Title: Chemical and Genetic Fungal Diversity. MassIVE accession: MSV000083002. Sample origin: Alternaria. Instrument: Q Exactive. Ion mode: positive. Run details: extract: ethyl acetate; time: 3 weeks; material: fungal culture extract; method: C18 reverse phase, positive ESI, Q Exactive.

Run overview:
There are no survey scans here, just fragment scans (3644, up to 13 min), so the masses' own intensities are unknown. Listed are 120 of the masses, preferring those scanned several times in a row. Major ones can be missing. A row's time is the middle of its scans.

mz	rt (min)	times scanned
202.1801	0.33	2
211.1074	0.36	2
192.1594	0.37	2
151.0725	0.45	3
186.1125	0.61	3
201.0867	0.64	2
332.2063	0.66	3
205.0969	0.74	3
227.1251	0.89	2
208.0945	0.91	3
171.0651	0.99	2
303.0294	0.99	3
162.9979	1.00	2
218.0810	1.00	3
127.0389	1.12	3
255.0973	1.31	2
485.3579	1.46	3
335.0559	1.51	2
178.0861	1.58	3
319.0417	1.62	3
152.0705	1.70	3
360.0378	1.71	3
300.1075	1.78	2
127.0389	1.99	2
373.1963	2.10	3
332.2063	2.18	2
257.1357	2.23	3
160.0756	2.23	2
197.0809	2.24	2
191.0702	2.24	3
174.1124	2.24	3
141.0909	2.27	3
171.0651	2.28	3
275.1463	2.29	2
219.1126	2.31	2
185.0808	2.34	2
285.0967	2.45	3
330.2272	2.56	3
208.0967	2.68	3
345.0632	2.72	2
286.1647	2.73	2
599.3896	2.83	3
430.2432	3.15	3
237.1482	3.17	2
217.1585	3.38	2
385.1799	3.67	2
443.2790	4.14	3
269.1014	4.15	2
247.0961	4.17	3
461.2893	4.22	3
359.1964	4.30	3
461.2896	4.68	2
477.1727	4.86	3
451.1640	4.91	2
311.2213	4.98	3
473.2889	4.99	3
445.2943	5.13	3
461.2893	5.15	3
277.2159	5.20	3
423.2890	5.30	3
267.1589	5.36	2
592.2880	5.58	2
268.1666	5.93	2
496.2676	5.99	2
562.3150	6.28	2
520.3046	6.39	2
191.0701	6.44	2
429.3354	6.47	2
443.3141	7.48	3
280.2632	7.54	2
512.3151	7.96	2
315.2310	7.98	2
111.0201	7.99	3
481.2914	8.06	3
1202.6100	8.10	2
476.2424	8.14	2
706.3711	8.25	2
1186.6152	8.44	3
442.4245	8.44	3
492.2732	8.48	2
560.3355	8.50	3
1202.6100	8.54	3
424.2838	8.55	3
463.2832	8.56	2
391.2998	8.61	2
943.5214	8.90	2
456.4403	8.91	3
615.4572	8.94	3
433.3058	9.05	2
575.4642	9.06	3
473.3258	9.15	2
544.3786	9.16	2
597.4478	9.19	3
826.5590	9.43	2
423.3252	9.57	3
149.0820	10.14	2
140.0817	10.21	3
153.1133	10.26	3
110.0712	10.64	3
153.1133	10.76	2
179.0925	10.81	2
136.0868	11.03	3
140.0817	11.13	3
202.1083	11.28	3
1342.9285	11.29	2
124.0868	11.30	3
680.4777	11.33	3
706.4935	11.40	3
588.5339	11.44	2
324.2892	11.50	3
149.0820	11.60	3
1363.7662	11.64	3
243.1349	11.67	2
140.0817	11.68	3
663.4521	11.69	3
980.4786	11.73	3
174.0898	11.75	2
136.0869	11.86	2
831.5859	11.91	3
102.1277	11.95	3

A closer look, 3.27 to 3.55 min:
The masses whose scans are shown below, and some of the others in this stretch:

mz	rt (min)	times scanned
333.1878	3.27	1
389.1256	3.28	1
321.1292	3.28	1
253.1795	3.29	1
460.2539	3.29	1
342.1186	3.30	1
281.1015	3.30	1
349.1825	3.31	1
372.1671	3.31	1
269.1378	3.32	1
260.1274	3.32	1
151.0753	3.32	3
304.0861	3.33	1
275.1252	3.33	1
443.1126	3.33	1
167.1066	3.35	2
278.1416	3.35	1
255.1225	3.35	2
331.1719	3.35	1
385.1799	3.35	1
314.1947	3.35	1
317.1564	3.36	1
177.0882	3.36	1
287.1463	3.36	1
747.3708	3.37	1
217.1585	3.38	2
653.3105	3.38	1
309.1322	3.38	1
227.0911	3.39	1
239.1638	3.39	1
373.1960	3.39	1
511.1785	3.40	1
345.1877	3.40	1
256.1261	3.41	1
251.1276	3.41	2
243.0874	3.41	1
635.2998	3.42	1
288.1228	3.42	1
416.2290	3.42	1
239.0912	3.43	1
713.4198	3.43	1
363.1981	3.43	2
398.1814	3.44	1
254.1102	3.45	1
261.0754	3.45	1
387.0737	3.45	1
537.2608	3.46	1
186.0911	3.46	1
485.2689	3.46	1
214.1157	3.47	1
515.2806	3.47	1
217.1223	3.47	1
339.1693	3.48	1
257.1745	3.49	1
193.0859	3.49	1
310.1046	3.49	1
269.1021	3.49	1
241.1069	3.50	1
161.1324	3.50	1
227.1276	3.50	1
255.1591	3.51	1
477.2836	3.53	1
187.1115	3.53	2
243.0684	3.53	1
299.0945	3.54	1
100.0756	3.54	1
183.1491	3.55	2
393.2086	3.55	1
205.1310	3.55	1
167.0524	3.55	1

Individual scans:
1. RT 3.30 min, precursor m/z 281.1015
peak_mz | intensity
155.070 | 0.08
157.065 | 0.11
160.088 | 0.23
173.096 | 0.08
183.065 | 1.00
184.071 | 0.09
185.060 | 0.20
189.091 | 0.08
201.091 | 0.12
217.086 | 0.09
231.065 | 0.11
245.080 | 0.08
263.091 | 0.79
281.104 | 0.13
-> C14H17O6+; most likely C14H16O6 as [M+H]+. No structure assigned. (p = 0.98).
Peaks: 155.070 C8H11O3+ | 157.065 C11H9O+ | 160.088 C11H12O+• | 173.096 C12H13O+ | 183.065 C9H11O4+ loss of C5H6O2 | 185.060 C12H9O2+ | 189.091 C12H13O2+ loss of C2H4O4 | 201.091 C13H13O2+ loss of CH4O4 | 217.086 C13H13O3+ loss of CH2O2 + H2O | 231.065 C13H11O4+ | 245.080 C14H13O4+ loss of 2 H2O | 263.091 C14H15O5+ loss of H2O | 281.104 precursor

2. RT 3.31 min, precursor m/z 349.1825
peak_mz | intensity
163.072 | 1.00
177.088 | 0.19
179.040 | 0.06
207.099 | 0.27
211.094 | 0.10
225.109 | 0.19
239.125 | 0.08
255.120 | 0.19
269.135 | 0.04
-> [M+H]+ of C12H24N6O6; a weak lead is COCN(CO)c1nc(N(CO)CO)nc(N(COC)COC)n1 or something close to it. (p = 0.52).
Peaks: 163.072 C6H7N6+ | 177.088 C7H9N6+ | 211.094 C9H13N3O3+• | 239.125 C9H15N6O2+ | 255.120 C9H15N6O3+ | 269.135 C10H17N6O3+

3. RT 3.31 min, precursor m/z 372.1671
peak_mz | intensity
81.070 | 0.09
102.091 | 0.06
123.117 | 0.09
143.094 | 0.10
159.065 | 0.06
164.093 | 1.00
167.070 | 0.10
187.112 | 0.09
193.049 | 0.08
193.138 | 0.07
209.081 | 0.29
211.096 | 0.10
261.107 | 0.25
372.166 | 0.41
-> By mass alone: 164.093 C7H10N5+, 159.065 C7H11O4+, 123.117 C9H15+, 102.091 C5H12NO+, 81.070 C6H9+.

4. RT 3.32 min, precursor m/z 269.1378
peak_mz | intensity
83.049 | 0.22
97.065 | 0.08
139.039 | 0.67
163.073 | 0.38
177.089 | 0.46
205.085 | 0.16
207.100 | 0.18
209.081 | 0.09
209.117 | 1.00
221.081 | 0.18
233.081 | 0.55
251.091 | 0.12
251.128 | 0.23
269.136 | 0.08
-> C14H21O5+; most likely C14H20O5 as [M+H]+. No structure assigned. (p = 0.94).
Peaks: 83.049 C5H7O+ | 97.065 C6H9O+ | 139.039 C7H7O3+ | 205.085 C12H13O3+ | 207.100 C12H15O3+ loss of C2H6O2 | 209.081 C11H13O4+ loss of C3H8O | 209.117 C12H17O3+ loss of C2H4O2 | 221.081 C12H13O4+ | 251.128 C14H19O4+ loss of H2O | 269.136 precursor

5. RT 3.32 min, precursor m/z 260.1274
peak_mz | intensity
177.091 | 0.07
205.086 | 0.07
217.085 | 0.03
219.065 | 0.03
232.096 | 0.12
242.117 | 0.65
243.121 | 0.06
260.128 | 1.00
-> Composition C15H18NO3+; not identified further. (p = 1.00).
Peaks: 177.091 C11H13O2+ loss of C4H5NO | 205.086 C12H13O3+ loss of C3H5N | 217.085 C13H13O3+ loss of C2H5N | 232.096 C13H14NO3+ loss of C2H4 | 242.117 C15H16NO2+ loss of H2O | 260.128 precursor

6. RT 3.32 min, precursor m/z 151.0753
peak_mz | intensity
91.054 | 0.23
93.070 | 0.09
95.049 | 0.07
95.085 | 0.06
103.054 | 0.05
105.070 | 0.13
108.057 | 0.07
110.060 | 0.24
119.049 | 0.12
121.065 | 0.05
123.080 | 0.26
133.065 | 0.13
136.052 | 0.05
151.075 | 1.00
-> Composition C9H11O2+; not identified further. (p = 0.91).
Peaks: 91.054 C7H7+ loss of C2H4O2 | 93.070 C7H9+ loss of C2H2O2 | 95.049 C6H7O+ loss of C3H4O | 95.085 C7H11+ loss of C2O2 | 103.054 C8H7+ loss of CH4O2 | 105.070 C8H9+ loss of CH2O2 | 108.057 C7H8O+• | 119.049 C8H7O+ loss of CH4O | 121.065 C8H9O+ loss of CH2O | 123.080 C8H11O+ loss of CO | 133.065 C9H9O+ loss of H2O | 136.052 C8H8O2+• | 151.075 precursor

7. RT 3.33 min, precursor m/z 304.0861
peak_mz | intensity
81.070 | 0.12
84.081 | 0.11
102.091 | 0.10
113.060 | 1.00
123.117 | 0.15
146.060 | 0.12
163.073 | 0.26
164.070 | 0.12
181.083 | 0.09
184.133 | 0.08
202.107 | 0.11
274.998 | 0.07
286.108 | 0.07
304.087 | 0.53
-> Best ion formula, uncertain: C14H20Cl2NO2+. (p = 0.68).
Peaks: 81.070 C6H9+ | 84.081 C5H10N+ | 102.091 C5H12NO+ | 113.060 C6H9O2+ | 123.117 C9H15+ | 146.060 C9H8NO+ | 164.070 C9H10NO2+ | 184.133 C10H18NO2+ | 304.087 precursor

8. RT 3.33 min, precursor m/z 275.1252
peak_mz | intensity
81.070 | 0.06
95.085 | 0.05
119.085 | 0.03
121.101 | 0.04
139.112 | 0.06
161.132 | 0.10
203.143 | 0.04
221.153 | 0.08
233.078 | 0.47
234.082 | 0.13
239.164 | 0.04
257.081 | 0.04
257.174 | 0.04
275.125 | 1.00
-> Best ion formula, uncertain: C14H20NaO4+. (p = 0.61).
Peaks: 81.070 C6H9+ | 95.085 C7H11+ | 119.085 C9H11+ | 139.112 C9H15O+ | 161.132 C12H17+ | 233.078 C11H14NaO4+ loss of C3H6 | 275.125 precursor

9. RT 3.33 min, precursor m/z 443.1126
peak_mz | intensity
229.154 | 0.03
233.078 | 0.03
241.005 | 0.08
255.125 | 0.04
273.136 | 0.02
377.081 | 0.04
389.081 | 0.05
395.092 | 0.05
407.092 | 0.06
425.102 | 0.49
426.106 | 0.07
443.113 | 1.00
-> Losses from the precursor: H2O to 425.102, 2 H2O to 407.092, 3 H2O to 389.081. Candidate ion formulas, none certain: C20H25Cl2N2O5+, score 0.24; C24H21ClN2NaO3+, score 0.16.

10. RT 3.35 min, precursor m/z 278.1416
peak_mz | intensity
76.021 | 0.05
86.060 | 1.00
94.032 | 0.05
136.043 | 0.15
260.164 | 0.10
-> Candidate ion formulas, none certain: C12H24NO4S+, score 0.82. If right, neutral C12H23NO4S, [M+H]+. Under C12H24NO4S+: peaks explained: 136.043 C4H10NO2S+, 94.032 C2H8NOS+, 86.060 C4H8NO+, 76.021 C2H6NS+.

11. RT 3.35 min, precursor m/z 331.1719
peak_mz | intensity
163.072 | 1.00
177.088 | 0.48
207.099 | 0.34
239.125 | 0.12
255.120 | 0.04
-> Appears at about the same time as scan 2, and the two masses fit one molecule, C12H24N6O6, as [M+H]+ there and [M+H-H2O]+ here. The ion is then C12H23N6O5+.
Peaks: 163.072 C6H7N6+ | 177.088 C7H9N6+ | 239.125 C9H15N6O2+ loss of C3H8O3 | 255.120 C9H15N6O3+ loss of C3H8O2
Ranked candidates: COCN(COC)c1nc(NC=O)nc(N(COC)COC)n1 as [M+H]+, p=0.08 | COCN(CO)c1nc(N(CO)COC)nc(N(CO)COC)n1 as [M+H-H2O]+, p=0.06 | COCN(CO)c1nc(N(CO)CO)nc(N(COC)COC)n1 as [M+H-H2O]+, p=0.03 | none of these, p=0.83

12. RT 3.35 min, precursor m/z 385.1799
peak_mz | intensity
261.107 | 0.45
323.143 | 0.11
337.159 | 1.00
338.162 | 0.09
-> Best ion formula, uncertain: C13H26N6NaO6+. (p = 0.67).
Peaks: 261.107 C8H15N5O5+• | 323.143 C11H20N6NaO4+ loss of C2H6O2 | 337.159 C12H22N6NaO4+ loss of CH4O2
Ranked candidates for C13H26N6O6 [M+Na]+: COCN(COC)c1nc(N(CO)CO)nc(N(COC)COC)n1, p=0.32 | COCN(CO)c1nc(N(CO)COC)nc(N(COC)COC)n1, p=0.12 | none of these, p=0.56

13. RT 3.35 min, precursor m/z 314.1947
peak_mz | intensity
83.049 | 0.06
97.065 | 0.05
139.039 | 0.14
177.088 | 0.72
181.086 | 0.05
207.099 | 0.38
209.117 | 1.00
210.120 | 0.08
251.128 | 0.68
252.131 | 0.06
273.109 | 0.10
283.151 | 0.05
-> C16H28NO5+; most likely C16H24O5 as [M+NH4]+. No structure assigned. (p = 0.81).
Peaks: 83.049 C5H7O+ | 97.065 C6H9O+ | 139.039 C7H7O3+ | 181.086 C10H13O3+ | 209.117 C12H17O3+ | 251.128 C14H19O4+

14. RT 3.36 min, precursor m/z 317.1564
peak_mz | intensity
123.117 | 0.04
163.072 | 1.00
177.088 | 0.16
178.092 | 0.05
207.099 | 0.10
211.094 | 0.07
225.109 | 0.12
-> Best ion formula, uncertain: C13H26NaO7+. This ion alone may not settle the call. (p = 0.83).
Peaks: 123.117 C9H15+ | 211.094 C9H16NaO4+ | 225.109 C10H18NaO4+ loss of C3H8O3

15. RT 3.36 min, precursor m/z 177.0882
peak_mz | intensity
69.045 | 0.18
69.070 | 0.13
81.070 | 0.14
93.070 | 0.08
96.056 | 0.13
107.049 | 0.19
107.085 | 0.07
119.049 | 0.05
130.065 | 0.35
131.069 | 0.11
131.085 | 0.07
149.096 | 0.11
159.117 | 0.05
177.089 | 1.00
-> Composition C9H14NaO2+; not identified further. This ion alone may not settle the call.

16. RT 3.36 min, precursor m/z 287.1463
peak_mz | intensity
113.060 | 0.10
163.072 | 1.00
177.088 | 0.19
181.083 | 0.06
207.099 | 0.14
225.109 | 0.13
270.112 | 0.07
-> No confident match or formula.

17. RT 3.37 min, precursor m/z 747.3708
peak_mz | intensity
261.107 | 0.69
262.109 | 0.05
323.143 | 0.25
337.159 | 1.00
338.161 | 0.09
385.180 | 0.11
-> Best ion formula, uncertain: C26H52N12NaO12+. (p = 0.81).
Peaks: 261.107 C9H14N6NaO2+

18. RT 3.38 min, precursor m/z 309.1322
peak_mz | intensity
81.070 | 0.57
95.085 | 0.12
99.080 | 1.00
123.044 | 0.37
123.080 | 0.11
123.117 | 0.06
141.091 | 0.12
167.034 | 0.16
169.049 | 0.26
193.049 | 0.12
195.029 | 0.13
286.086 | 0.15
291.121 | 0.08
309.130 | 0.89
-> Candidate ion formulas, none certain: C16H21O6+, score 0.83. If right, neutral C16H20O6, [M+H]+. Under C16H21O6+: fragments: 195.029 C9H7O5+, 193.049 C10H9O4+, 169.049 C8H9O4+, 167.034 C8H7O4+, 141.091 C8H13O2+, 123.117 C9H15+, 123.080 C8H11O+, 123.044 C7H7O2+, 99.080 C6H11O+, 95.085 C7H11+, 81.070 C6H9+. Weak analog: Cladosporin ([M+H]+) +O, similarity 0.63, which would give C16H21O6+.

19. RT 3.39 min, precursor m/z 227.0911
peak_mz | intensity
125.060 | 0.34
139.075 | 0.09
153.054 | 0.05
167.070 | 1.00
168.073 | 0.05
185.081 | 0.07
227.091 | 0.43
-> C11H15O5+; most likely C11H14O5 as [M+H]+. No structure assigned. (p = 0.91).
Peaks: 125.060 C7H9O2+ | 139.075 C8H11O2+ loss of C3H4O3 | 153.054 C8H9O3+ loss of C3H6O2 | 167.070 C9H11O3+ loss of C2H4O2 | 185.081 C9H13O4+ loss of C2H2O | 227.091 precursor

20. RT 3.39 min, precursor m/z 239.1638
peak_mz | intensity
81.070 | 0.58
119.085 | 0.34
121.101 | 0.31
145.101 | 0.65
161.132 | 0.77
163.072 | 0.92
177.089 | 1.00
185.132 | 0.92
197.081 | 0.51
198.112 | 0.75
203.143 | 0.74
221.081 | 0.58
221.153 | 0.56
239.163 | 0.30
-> Composition C14H23O3+; not identified further. (p = 0.97).
Peaks: 81.070 C6H9+ | 119.085 C9H11+ | 145.101 C11H13+ | 161.132 C12H17+ loss of C2H6O3 | 185.132 C14H17+ loss of 3 H2O | 203.143 C14H19O+ loss of 2 H2O | 221.153 C14H21O2+ loss of H2O | 239.163 precursor
Ranked candidates for C14H22O3 [M+H]+: CC1CC2OC(=O)CC2CC2(C)C(O)CCC12, p=0.14 | rumphellolide I, CC1(C)CC2C3CCC(O)C(C)(O3)C(=O)CC21, p=0.10 | CC(=O)C1=CC2C(CCC2(C)O)C(C)(O)CC1, p=0.05 | Laevinol b, CC(=O)C1C(O)CCC2=CC(O)CC(C)C21C, p=0.04 | none of these, p=0.67

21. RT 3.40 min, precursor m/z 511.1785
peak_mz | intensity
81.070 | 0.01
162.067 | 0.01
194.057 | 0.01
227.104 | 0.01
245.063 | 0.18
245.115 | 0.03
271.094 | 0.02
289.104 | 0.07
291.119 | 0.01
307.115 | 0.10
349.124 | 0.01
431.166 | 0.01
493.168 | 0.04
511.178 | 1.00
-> C22H32NaO12+; most likely C22H32O12 as [M+Na]+. No structure assigned. (p = 0.99).
Peaks: 81.070 C6H9+ | 227.104 C13H16NaO2+ | 245.063 C8H14NaO7+ | 245.115 C13H18NaO3+ | 271.094 C14H16NaO4+ | 289.104 C14H18NaO5+ | 291.119 C14H20NaO5+ | 307.115 C14H20NaO6+ | 349.124 C16H22NaO7+ | 431.166 C21H28NaO8+ loss of CH4O4 | 493.168 C22H30NaO11+ loss of H2O | 511.178 precursor

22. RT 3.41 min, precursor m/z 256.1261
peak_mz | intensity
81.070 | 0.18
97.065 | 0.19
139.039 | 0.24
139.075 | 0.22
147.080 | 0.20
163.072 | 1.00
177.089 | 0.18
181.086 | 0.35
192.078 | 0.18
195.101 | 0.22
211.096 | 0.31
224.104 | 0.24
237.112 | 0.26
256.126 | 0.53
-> By mass alone: 97.065 C6H9O+.

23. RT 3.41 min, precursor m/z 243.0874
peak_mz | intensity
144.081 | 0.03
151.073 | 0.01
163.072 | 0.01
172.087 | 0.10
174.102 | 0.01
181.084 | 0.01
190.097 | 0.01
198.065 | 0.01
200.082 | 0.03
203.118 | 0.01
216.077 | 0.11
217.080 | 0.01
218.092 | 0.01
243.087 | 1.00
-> [M+H]+ of C12H10N4O2. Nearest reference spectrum lumichrome, Cc1cc2nc3[nH]c(=O)[nH]c(=O)c3nc2cc1C; the fit is partial, so an isomer is as likely. Class: Organoheterocyclic compounds / Pteridines and derivatives.
Peaks: 172.087 C10H10N3+ loss of C2HNO2 | 198.065 C11H8N3O+ loss of CH3NO | 200.082 C11H10N3O+ loss of HNCO | 216.077 C11H10N3O2+ loss of HCN | 243.087 precursor

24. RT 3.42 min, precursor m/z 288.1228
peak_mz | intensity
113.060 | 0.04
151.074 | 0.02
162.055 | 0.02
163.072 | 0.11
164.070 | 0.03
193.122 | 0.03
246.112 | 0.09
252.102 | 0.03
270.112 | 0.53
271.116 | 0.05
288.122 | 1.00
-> C16H18NO4+; most likely C16H17NO4 as [M+H]+. No structure assigned. (p = 0.92).
Peaks: 113.060 C6H9O2+ | 151.074 C9H11O2+ | 162.055 C9H8NO2+ | 164.070 C9H10NO2+ | 246.112 C14H16NO3+ loss of C2H2O | 252.102 C16H14NO2+ loss of 2 H2O | 270.112 C16H16NO3+ loss of H2O | 288.122 precursor
Ranked candidates for C16H17NO4 [M+H]+: CC1(C)CC(=O)C(C=Nc2ccccc2C(=O)O)C(=O)C1, p=0.16 | none of these, p=0.84

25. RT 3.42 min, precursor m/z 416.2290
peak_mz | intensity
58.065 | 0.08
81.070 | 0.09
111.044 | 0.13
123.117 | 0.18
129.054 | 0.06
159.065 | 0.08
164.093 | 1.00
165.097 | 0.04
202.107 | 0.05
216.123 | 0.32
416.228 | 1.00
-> Best ion formula, uncertain: C21H30N5O4+. (p = 0.57).
Peaks: 58.065 C3H8N+ | 81.070 C6H9+ | 111.044 C6H7O2+ | 123.117 C9H15+ | 129.054 C6H9O3+ | 159.065 C7H11O4+ | 164.093 C7H10N5+ | 202.107 C9H16NO4+ | 216.123 C10H18NO4+ | 416.228 precursor
Ranked candidates for C21H29N5O4 [M+H]+: C=C1C2COC(C)OC2CC1n1cnc2c(CC)nc(NC(=O)OC(C)(C)C)nc21, p=0.14 | none of these, p=0.86

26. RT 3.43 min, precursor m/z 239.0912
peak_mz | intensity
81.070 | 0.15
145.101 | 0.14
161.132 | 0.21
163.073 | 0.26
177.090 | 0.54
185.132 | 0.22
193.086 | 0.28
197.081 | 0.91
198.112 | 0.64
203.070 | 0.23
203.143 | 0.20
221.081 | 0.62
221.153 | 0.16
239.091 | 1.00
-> Composition C12H15O5+; not identified further. (p = 0.99).
Peaks: 81.070 C6H9+ | 177.090 C11H13O2+ loss of CH2O3 | 193.086 C11H13O3+ loss of CH2O2 | 197.081 C10H13O4+ loss of C2H2O | 203.070 C12H11O3+ loss of 2 H2O | 221.081 C12H13O4+ loss of H2O | 239.091 precursor

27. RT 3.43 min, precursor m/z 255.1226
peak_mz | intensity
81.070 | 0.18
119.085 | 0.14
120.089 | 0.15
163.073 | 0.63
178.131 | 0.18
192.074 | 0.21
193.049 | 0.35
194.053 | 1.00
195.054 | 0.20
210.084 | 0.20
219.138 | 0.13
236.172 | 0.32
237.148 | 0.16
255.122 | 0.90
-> Best ion formula, uncertain: C13H19O5+. A better scan would help confirm this. Some main peaks are unassigned, so the spectrum may be mixed.

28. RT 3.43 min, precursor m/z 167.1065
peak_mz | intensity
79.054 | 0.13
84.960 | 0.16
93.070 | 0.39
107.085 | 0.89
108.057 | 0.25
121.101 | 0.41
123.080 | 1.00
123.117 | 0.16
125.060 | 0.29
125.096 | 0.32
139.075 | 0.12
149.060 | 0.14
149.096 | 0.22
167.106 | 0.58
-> Composition C10H15O2+; not identified further. (p = 0.99).
Peaks: 79.054 C6H7+ loss of C4H8O2 | 93.070 C7H9+ loss of C3H6O2 | 107.085 C8H11+ loss of C2H4O2 | 108.057 C7H8O+• | 123.080 C8H11O+ loss of C2H4O | 123.117 C9H15+ loss of CO2 | 125.060 C7H9O2+ loss of C3H6 | 125.096 C8H13O+ loss of C2H2O | 139.075 C8H11O2+ loss of C2H4 | 149.096 C10H13O+ loss of H2O | 167.106 precursor

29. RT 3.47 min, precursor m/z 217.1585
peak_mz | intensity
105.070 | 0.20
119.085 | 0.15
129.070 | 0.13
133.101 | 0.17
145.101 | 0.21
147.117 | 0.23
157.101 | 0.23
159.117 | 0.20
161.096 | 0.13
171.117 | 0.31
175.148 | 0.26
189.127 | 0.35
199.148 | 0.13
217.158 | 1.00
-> Composition C15H21O+; not identified further. (p = 1.00).
Peaks: 105.070 C8H9+ | 119.085 C9H11+ loss of C6H10O | 129.070 C10H9+ loss of C5H12O | 133.101 C10H13+ loss of C5H8O | 145.101 C11H13+ loss of C4H8O | 147.117 C11H15+ loss of C4H6O | 157.101 C12H13+ loss of C3H8O | 159.117 C12H15+ loss of C3H6O | 161.096 C11H13O+ loss of C4H8 | 171.117 C13H15+ loss of C2H6O | 175.148 C13H19+ loss of C2H2O | 189.127 C13H17O+ loss of C2H4 | 199.148 C15H19+ loss of H2O | 217.158 precursor

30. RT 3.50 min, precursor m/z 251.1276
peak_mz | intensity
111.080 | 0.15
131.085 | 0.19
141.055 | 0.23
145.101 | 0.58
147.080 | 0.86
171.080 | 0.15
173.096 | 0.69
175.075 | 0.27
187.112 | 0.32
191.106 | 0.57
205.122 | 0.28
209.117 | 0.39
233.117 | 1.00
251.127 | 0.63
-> Composition C14H19O4+; not identified further. (p = 1.00).
Peaks: 111.080 C7H11O+ | 131.085 C10H11+ | 141.055 C7H9O3+ | 145.101 C11H13+ | 147.080 C10H11O+ | 171.080 C12H11O+ | 173.096 C12H13O+ loss of C2H6O3 | 175.075 C11H11O2+ loss of C3H8O2 | 187.112 C13H15O+ loss of CH2O2 + H2O | 191.106 C12H15O2+ loss of C2H4O2 | 205.122 C13H17O2+ loss of CH2O2 | 209.117 C12H17O3+ loss of C2H2O | 233.117 C14H17O3+ loss of H2O | 251.127 precursor

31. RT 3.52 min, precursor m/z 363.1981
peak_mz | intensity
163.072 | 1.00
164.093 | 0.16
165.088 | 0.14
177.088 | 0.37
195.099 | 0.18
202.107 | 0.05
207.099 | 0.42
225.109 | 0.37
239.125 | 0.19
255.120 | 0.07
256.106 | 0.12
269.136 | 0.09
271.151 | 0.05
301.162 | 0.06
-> C13H27N6O6+; most likely C13H26N6O6 as [M+H]+. No structure assigned. (p = 0.90). Class: Organonitrogen compounds.
Peaks: 163.072 C6H7N6+ | 164.093 C7H10N5+ | 177.088 C7H9N6+ | 195.099 C7H11N6O+ | 202.107 C9H16NO4+ | 269.136 C10H17N6O3+ | 271.151 C10H19N6O3+ loss of C3H8O3 | 301.162 C11H21N6O4+ loss of C2H6O2
Ranked candidates for C13H26N6O6 [M+H]+: COCN(CO)c1nc(N(CO)COC)nc(N(COC)COC)n1, p=0.46 | COCN(COC)c1nc(N(CO)CO)nc(N(COC)COC)n1, p=0.23 | none of these, p=0.31

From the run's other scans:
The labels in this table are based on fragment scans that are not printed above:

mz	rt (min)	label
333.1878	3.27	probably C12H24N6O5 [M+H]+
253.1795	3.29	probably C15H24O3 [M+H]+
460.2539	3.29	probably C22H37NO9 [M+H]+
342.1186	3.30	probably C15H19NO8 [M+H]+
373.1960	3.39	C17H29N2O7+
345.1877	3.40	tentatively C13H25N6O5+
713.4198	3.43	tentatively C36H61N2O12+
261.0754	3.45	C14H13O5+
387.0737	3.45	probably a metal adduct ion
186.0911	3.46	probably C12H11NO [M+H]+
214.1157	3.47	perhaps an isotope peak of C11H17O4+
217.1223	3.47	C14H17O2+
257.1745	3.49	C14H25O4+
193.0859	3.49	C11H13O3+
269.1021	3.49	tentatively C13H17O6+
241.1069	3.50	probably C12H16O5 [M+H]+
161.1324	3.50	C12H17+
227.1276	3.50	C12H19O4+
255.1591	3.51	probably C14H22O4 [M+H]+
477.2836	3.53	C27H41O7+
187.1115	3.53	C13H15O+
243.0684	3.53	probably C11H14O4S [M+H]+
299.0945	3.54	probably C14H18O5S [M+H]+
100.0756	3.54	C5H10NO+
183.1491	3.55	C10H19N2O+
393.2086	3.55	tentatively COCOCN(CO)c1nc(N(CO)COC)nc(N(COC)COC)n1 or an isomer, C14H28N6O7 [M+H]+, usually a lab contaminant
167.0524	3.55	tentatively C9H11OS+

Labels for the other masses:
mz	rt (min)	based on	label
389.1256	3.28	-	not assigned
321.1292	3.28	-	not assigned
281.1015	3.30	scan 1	probably C14H16O6 [M+H]+
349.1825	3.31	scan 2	tentatively COCN(CO)c1nc(N(CO)CO)nc(N(COC)COC)n1 or an isomer, C12H24N6O6 [M+H]+, usually a lab contaminant
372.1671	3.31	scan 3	not assigned
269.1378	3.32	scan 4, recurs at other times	probably C14H20O5 [M+H]+ (perhaps background, or a peak's tail)
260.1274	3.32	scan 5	C15H18NO3+
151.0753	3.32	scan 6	C9H11O2+
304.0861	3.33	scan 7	tentatively C14H20Cl2NO2+
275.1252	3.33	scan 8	tentatively C14H20NaO4+
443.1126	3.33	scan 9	not assigned
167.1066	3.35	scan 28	C10H15O2+
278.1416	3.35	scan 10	not assigned
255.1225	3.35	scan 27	tentatively C13H19O5+ (the spectrum may be mixed)
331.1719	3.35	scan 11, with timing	probably [M+H-H2O]+ of the molecule that gives 349.1825 (tentatively COCN(CO)c1nc(N(CO)CO)nc(N(COC)COC)n1 or an isomer), usually a lab contaminant
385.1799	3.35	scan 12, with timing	probably [M+Na]+ of the molecule that gives 363.1981 (C13H26N6O6)
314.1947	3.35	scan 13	probably C16H24O5 [M+NH4]+
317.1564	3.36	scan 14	tentatively C13H26NaO7+
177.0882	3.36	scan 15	probably C9H14NaO2+
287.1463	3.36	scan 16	not assigned
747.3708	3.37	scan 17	tentatively C26H52N12NaO12+
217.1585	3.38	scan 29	C15H21O+
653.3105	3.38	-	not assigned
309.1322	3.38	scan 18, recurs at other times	not assigned (perhaps background, or a peak's tail)
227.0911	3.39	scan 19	probably C11H14O5 [M+H]+
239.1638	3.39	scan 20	C14H23O3+
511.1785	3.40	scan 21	probably C22H32O12 [M+Na]+
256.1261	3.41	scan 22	not assigned
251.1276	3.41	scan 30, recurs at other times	C14H19O4+ (perhaps background, or a peak's tail)
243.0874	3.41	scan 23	tentatively lumichrome or an isomer, C12H10N4O2 [M+H]+
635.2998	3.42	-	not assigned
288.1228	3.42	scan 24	probably C16H17NO4 [M+H]+
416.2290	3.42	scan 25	tentatively C21H30N5O4+
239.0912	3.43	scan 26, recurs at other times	C12H15O5+ (perhaps background, or a peak's tail)
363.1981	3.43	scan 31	probably C13H26N6O6 [M+H]+
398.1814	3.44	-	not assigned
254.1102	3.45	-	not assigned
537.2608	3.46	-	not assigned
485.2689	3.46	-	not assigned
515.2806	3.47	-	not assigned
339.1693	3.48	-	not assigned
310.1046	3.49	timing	probably [M+Na]+ of the molecule that gives 288.1228 (C16H17NO4)
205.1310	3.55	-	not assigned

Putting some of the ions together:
- At 3.31 min, 2 masses probably come from one molecule, tentatively COCN(CO)c1nc(N(CO)CO)nc(N(COC)COC)n1 or an isomer (C12H24N6O6), usually a lab contaminant: 349.1825 [M+H]+ and 331.1719 [M+H-H2O]+.
- At 3.42 min, 2 masses probably come from one molecule, C16H17NO4: 288.1228 [M+H]+ and 310.1046 [M+Na]+.
- At 3.43 min, 2 masses probably come from one molecule, C13H26N6O6: 363.1981 [M+H]+ and 385.1799 [M+Na]+.